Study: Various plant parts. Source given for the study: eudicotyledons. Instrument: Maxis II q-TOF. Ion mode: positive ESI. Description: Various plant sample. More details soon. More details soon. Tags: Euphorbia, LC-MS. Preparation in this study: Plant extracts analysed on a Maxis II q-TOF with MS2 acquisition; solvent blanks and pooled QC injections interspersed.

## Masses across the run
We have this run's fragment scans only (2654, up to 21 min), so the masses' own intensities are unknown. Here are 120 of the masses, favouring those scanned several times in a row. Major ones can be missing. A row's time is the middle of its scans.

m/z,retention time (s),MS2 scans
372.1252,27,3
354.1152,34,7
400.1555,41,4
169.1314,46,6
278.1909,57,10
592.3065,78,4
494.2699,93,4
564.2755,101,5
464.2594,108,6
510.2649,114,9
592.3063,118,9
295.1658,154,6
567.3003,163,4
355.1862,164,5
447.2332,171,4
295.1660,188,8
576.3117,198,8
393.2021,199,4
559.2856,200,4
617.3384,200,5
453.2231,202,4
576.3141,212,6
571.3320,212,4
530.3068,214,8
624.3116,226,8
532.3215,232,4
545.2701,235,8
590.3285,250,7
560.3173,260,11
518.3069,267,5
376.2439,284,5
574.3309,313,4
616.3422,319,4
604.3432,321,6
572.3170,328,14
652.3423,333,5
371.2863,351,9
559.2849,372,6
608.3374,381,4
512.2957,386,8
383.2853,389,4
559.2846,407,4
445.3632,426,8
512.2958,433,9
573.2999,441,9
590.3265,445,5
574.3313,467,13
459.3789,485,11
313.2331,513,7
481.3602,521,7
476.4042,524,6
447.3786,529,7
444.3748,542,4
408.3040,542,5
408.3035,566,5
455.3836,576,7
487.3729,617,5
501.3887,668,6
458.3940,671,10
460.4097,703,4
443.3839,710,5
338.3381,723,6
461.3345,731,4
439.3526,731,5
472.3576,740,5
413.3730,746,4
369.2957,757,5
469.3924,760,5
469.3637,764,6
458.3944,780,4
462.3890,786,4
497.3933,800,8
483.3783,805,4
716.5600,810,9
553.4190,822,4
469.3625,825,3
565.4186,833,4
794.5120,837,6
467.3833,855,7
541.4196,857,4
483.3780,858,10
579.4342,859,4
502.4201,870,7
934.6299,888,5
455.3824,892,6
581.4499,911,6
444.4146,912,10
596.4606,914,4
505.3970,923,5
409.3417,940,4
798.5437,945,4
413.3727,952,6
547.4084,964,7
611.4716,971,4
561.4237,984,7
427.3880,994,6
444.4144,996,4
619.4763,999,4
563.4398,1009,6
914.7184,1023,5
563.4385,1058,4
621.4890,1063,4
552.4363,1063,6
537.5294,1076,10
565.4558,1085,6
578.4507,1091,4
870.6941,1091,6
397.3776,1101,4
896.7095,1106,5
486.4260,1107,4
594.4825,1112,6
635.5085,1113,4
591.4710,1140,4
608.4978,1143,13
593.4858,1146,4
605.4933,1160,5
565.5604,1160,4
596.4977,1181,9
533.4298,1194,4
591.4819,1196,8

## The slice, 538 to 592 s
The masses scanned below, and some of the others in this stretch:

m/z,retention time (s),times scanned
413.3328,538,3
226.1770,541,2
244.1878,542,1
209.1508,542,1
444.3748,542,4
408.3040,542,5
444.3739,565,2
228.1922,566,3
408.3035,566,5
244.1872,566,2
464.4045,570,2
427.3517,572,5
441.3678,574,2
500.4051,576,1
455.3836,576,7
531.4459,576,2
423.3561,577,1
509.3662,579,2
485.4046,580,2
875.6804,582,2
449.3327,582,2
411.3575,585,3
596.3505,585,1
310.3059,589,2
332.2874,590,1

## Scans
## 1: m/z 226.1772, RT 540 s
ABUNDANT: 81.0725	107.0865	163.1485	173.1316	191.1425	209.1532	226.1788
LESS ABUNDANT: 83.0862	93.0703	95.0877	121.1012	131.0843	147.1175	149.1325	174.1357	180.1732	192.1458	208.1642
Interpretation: Composition C13H24NO2+; not identified further.
Assigned peaks:
  83.0862 = C6H11+
  93.0703 = C7H9+
  107.0865 = C8H11+
  131.0843 = C10H11+
  147.1175 = C11H15+
  173.1316 = C13H17+ loss of 2 H2O + NH3
  180.1732 = C12H22N+ loss of CH2O2
  191.1425 = C13H19O+ loss of H2O + NH3
  209.1532 = C13H21O2+ loss of NH3
  226.1788 = C13H24NO2+ precursor

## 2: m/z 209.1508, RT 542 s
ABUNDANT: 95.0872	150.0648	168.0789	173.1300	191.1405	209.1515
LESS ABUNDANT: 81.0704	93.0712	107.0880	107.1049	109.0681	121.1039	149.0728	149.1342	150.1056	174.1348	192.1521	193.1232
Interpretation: Best ion formula, uncertain: C11H22NaO2+.
Assigned peaks:
  81.0704 = C6H9+
  93.0712 = C7H9+
  95.0872 = C7H11+
  191.1405 = C11H20NaO+ loss of H2O
  209.1515 = C11H22NaO2+ precursor

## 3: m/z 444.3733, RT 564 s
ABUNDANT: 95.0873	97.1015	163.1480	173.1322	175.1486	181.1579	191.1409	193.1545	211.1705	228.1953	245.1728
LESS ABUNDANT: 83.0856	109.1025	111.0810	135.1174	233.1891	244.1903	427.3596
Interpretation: Small ions: 109.1025 C8H13+, 97.1015 C7H13+, 83.0856 C6H11+. Candidate ion formulas, none certain: C25H50NO5+, score 0.29.

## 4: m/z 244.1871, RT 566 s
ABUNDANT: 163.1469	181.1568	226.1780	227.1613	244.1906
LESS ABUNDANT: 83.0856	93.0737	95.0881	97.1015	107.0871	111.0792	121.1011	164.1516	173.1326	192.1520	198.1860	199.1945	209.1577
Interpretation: Losses from the precursor: NH3 to 227.1613, H2O to 226.1780. Small ions: 97.1015 C7H13+, 83.0856 C6H11+.

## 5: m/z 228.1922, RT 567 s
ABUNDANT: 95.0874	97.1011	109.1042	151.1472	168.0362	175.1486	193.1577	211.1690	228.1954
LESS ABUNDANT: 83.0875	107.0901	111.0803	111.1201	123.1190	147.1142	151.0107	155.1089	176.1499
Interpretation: Unassigned.

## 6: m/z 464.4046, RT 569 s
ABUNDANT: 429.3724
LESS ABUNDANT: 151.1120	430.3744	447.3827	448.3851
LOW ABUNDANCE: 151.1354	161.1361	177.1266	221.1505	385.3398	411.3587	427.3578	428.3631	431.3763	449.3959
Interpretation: Ion C29H54NO3+, likely [M+NH4]+ of C29H50O3; structure open.
Assigned peaks:
  151.1120 = C10H15O+
  221.1505 = C14H21O2+
  429.3724 = C29H49O2+ loss of H2O + NH3
  447.3827 = C29H51O3+ loss of NH3

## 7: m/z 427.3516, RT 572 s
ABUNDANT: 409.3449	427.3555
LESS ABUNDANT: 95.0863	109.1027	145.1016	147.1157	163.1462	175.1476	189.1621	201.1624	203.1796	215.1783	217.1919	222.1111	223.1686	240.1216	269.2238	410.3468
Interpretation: Best ion formula, uncertain: C29H47O2+. A better scan would help confirm this.
Assigned peaks:
  95.0863 = C7H11+
  109.1027 = C8H13+
  145.1016 = C11H13+
  147.1157 = C11H15+
  189.1621 = C14H21+
  201.1624 = C15H21+
  203.1796 = C15H23+
  215.1783 = C16H23+
  223.1686 = C14H23O2+
  269.2238 = C20H29+
  409.3449 = C29H45O+ loss of H2O
  427.3555 = C29H47O2+ precursor

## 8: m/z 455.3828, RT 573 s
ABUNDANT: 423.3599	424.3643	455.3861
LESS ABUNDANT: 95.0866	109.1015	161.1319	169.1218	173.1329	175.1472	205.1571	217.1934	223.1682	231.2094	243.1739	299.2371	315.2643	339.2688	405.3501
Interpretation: Best ion formula, uncertain: C26H51N2O4+. This ion alone may not settle the call.
Assigned peaks:
  95.0866 = C7H11+
  109.1015 = C8H13+
  169.1218 = C10H17O2+
  173.1329 = C13H17+
  205.1571 = C14H21O+
  217.1934 = C16H25+
  223.1682 = C14H23O2+
  231.2094 = C17H27+
  243.1739 = C17H23O+
  315.2643 = C17H35N2O3+
  405.3501 = C25H45N2O2+
  423.3599 = C25H47N2O3+ loss of CH4O
  455.3861 = C26H51N2O4+ precursor

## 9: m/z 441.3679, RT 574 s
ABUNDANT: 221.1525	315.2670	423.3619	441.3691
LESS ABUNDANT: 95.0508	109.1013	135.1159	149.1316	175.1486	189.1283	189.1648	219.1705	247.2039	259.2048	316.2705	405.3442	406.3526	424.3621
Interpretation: Best ion formula, uncertain: C30H49O2+. A better scan would help confirm this.
Assigned peaks:
  95.0508 = C6H7O+
  109.1013 = C8H13+
  189.1283 = C13H17O+
  189.1648 = C14H21+
  221.1525 = C14H21O2+
  247.2039 = C17H27O+
  259.2048 = C18H27O+
  315.2670 = C22H35O+
  423.3619 = C30H47O+ loss of H2O
  441.3691 = C30H49O2+ precursor

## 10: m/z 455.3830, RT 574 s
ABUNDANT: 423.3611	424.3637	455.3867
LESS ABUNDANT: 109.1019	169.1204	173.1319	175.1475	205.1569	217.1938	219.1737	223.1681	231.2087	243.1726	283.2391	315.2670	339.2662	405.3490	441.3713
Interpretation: Candidate ion formulas, none certain: C26H51N2O4+, score 0.61. The first would be C26H50N2O4 as [M+H]+. If C26H51N2O4+: peaks explained: 441.3713 C25H49N2O4+, 423.3611 C25H47N2O3+, 405.3490 C25H45N2O2+, 339.2662 C19H35N2O3+, 315.2670 C17H35N2O3+, 283.2391 C16H31N2O2+, 223.1681 C14H23O2+, 219.1737 C15H23O+, 217.1938 C16H25+, 205.1569 C14H21O+, 173.1319 C13H17+, 169.1204 C10H17O2+, 109.1019 C8H13+.

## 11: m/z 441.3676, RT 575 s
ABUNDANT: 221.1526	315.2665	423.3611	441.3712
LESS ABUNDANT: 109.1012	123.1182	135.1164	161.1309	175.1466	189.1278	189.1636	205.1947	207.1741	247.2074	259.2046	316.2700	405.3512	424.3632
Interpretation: Best ion formula, uncertain: C30H49O2+. A better scan would help confirm this.
Assigned peaks:
  109.1012 = C8H13+
  189.1278 = C13H17O+
  189.1636 = C14H21+
  205.1947 = C15H25+
  207.1741 = C14H23O+
  221.1526 = C14H21O2+
  247.2074 = C17H27O+
  259.2046 = C18H27O+
  315.2665 = C22H35O+
  405.3512 = C30H45+ loss of 2 H2O
  423.3611 = C30H47O+ loss of H2O
  441.3712 = C30H49O2+ precursor

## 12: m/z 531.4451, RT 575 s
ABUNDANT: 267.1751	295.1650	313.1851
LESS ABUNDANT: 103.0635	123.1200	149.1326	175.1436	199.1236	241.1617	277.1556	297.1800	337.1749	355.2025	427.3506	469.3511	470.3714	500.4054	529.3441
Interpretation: Losses from the precursor: CH5N to 500.4054.

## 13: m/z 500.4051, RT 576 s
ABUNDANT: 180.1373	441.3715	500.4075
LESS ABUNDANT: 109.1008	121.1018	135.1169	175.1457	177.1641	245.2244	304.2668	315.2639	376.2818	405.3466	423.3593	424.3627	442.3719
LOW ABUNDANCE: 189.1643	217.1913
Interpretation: Candidate ion formulas, none certain: C27H54N3O5+, score 0.17.

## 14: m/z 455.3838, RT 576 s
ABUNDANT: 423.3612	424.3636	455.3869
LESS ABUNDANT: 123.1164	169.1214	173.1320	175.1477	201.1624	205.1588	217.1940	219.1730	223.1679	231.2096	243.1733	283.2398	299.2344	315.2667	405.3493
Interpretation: Candidate ion formulas, none certain: C26H51N2O4+, score 0.66. The first would be C26H50N2O4 as [M+H]+. If C26H51N2O4+: assigned product ions: 423.3612 C25H47N2O3+, 405.3493 C25H45N2O2+, 315.2667 C17H35N2O3+, 299.2344 C16H31N2O3+, 283.2398 C16H31N2O2+, 243.1733 C17H23O+, 231.2096 C17H27+, 223.1679 C14H23O2+, 219.1730 C15H23O+, 217.1940 C16H25+, 205.1588 C14H21O+, 201.1624 C15H21+, 173.1320 C13H17+, 169.1214 C10H17O2+.

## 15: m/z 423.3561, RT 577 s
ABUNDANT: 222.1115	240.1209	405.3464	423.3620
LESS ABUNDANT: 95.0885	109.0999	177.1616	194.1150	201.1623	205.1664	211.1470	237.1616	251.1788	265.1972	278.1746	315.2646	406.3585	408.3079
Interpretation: Losses from the precursor: H2O to 405.3464.

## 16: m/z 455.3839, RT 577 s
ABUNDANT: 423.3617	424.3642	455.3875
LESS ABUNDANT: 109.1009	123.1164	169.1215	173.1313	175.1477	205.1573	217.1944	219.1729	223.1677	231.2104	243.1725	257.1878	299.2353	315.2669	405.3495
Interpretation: Candidate ion formulas, none certain: C26H51N2O4+, score 0.64; C31H51O2+, score 0.15. The first would be C26H50N2O4 as [M+H]+. If C26H51N2O4+: assigned product ions: 423.3617 C25H47N2O3+, 405.3495 C25H45N2O2+, 315.2669 C17H35N2O3+, 299.2353 C16H31N2O3+, 257.1878 C13H25N2O3+, 231.2104 C17H27+, 223.1677 C14H23O2+, 219.1729 C15H23O+, 217.1944 C16H25+, 205.1573 C14H21O+, 173.1313 C13H17+, 169.1215 C10H17O2+, 109.1009 C8H13+.

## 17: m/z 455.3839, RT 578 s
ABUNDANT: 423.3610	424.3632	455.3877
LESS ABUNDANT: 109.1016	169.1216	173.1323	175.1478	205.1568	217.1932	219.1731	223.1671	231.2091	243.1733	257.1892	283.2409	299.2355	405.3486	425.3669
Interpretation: Candidate ion formulas, none certain: C26H51N2O4+, score 0.55. The first would be C26H50N2O4 as [M+H]+. If C26H51N2O4+: assigned ions: 423.3610 C25H47N2O3+, 405.3486 C25H45N2O2+, 299.2355 C16H31N2O3+, 243.1733 C17H23O+, 231.2091 C17H27+, 219.1731 C15H23O+, 217.1932 C16H25+, 205.1568 C14H21O+, 173.1323 C13H17+, 169.1216 C10H17O2+, 109.1016 C8H13+.

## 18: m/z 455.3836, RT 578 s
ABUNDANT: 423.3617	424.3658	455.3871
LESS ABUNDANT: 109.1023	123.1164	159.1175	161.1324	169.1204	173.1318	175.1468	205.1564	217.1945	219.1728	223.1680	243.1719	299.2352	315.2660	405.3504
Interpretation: Candidate ion formulas, none certain: C26H51N2O4+, score 0.64; C31H51O2+, score 0.25. The first would be C26H50N2O4 as [M+H]+. If C26H51N2O4+: assigned ions: 423.3617 C25H47N2O3+, 405.3504 C25H45N2O2+, 315.2660 C17H35N2O3+, 299.2352 C16H31N2O3+, 223.1680 C14H23O2+, 219.1728 C15H23O+, 217.1945 C16H25+, 173.1318 C13H17+, 169.1204 C10H17O2+, 159.1175 C12H15+, 109.1023 C8H13+.

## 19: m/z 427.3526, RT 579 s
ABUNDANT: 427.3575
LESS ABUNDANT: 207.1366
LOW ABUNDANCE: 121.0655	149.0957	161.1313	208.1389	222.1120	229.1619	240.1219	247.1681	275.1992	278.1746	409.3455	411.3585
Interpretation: Best ion formula, uncertain: C29H47O2+. A better scan would help confirm this.
Assigned peaks:
  121.0655 = C8H9O+
  149.0957 = C10H13O+
  207.1366 = C13H19O2+
  247.1681 = C16H23O2+
  275.1992 = C18H27O2+
  409.3455 = C29H45O+ loss of H2O
  427.3575 = C29H47O2+ precursor

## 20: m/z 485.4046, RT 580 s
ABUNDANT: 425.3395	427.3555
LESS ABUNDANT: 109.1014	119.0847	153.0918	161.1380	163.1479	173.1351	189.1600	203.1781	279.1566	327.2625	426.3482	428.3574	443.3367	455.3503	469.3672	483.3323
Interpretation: Small ions: 109.1014 C8H13+.

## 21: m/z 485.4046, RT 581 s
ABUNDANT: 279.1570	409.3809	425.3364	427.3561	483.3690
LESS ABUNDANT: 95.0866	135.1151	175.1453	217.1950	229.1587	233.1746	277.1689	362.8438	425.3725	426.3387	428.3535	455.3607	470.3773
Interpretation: Small ions: 95.0866 C7H11+.

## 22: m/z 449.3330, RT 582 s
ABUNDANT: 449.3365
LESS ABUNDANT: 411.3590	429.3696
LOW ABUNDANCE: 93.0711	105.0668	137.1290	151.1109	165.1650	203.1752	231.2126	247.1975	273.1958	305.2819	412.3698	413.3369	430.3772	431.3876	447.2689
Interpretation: Small ions: 165.1650 C12H21+, 93.0711 C7H9+.

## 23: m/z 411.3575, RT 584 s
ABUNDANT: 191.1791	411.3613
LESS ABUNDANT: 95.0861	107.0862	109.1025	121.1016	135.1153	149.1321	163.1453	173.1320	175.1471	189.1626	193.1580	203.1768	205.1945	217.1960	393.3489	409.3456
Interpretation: Ion C29H47O+, likely [M+H]+ of C29H46O; structure open. A better scan would help confirm this.
Candidates for C29H46O [M+H]+, with the chance of each:
  CC1(C)CCC2CCC3(C)C(=CCC4C5(C)CCC(=O)C(C)(C)C5CCC43C)C2C1, p=0.24
  not listed, p=0.76
Assigned peaks:
  95.0861 = C7H11+
  107.0862 = C8H11+
  109.1025 = C8H13+
  173.1320 = C13H17+
  189.1626 = C14H21+
  193.1580 = C13H21O+
  203.1768 = C15H23+
  205.1945 = C15H25+
  217.1960 = C16H25+
  393.3489 = C29H45+ loss of H2O
  411.3613 = C29H47O+ precursor

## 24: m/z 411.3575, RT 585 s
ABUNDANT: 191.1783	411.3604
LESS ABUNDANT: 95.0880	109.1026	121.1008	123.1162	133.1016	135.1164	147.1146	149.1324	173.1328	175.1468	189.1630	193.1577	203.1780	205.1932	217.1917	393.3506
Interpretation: Ion C29H47O+, likely [M+H]+ of C29H46O; structure open. A better scan would help confirm this.
Candidates for C29H46O [M+H]+, with the chance of each:
  CC1(C)CCC2CCC3(C)C(=CCC4C5(C)CCC(=O)C(C)(C)C5CCC43C)C2C1, p=0.24
  not listed, p=0.76
Assigned peaks:
  109.1026 = C8H13+
  133.1016 = C10H13+
  147.1146 = C11H15+
  173.1328 = C13H17+
  189.1630 = C14H21+
  193.1577 = C13H21O+
  203.1780 = C15H23+
  205.1932 = C15H25+
  393.3506 = C29H45+ loss of H2O
  411.3604 = C29H47O+ precursor

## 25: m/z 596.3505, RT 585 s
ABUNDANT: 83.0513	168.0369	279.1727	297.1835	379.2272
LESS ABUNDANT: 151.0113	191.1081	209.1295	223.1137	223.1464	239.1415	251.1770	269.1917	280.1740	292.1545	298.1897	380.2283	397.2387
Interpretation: Best ion formula, uncertain: C33H51NNaO7+. This ion alone may not settle the call.
Assigned peaks:
  191.1081 = C12H15O2+
  223.1137 = C16H15O+
  269.1917 = C19H25O+

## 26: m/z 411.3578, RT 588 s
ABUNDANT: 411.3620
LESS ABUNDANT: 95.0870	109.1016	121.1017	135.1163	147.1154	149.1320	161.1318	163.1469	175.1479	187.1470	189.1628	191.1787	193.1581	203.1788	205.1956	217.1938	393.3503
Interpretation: Ion C29H47O+, likely [M+H]+ of C29H46O; structure open. Class: Prenol lipids.
Candidates for C29H46O [M+H]+, with the chance of each:
  CC1(C)CCC2CCC3(C)C(=CCC4C5(C)CCC(=O)C(C)(C)C5CCC43C)C2C1, p=0.15
  CC1CCC2(C)CCC3(C)C(=CCC4C5(C)CCC(=O)C(C)C5CCC43C)C2C1C, p=0.03
  not listed, p=0.82
Assigned peaks:
  95.0870 = C7H11+
  109.1016 = C8H13+
  147.1154 = C11H15+
  187.1470 = C14H19+
  189.1628 = C14H21+
  193.1581 = C13H21O+
  203.1788 = C15H23+
  205.1956 = C15H25+
  217.1938 = C16H25+
  393.3503 = C29H45+ loss of H2O
  411.3620 = C29H47O+ precursor

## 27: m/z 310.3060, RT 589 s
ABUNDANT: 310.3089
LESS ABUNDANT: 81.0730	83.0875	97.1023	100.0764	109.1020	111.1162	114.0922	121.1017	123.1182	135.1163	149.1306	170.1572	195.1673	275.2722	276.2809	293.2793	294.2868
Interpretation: Losses from the precursor: NH3 to 293.2793. Small ions: 109.1020 C8H13+, 97.1023 C7H13+.

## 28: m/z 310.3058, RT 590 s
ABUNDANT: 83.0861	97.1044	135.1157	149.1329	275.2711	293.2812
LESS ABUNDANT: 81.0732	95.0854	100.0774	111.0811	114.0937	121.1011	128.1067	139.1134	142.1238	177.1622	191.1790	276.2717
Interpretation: Losses from the precursor: NH3 to 293.2812. Small ions: 100.0774 C5H10NO+, 83.0861 C6H11+.

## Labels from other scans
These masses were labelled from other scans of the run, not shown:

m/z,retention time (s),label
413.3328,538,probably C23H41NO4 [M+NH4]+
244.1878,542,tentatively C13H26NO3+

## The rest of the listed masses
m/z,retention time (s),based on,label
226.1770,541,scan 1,C13H24NO2+
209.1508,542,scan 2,tentatively C11H22NaO2+
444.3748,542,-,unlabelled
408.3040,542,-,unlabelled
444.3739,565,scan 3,unlabelled
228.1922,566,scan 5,unlabelled
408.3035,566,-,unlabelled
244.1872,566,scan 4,unlabelled
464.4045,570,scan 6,probably C29H50O3 [M+NH4]+
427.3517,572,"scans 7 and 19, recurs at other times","tentatively C29H47O2+ (perhaps background, or a peak's tail)"
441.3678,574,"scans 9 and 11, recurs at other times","tentatively C30H49O2+ (perhaps background, or a peak's tail)"
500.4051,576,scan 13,unlabelled
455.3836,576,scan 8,tentatively C26H51N2O4+
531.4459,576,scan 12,unlabelled
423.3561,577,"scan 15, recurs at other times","unlabelled (perhaps background, or a peak's tail)"
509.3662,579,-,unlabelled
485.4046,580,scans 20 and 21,unlabelled
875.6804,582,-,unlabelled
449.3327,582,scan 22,unlabelled
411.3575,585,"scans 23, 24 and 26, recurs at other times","probably C29H46O [M+H]+ (perhaps background, or a peak's tail)"
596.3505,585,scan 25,tentatively C33H51NNaO7+
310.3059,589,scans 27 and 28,unlabelled
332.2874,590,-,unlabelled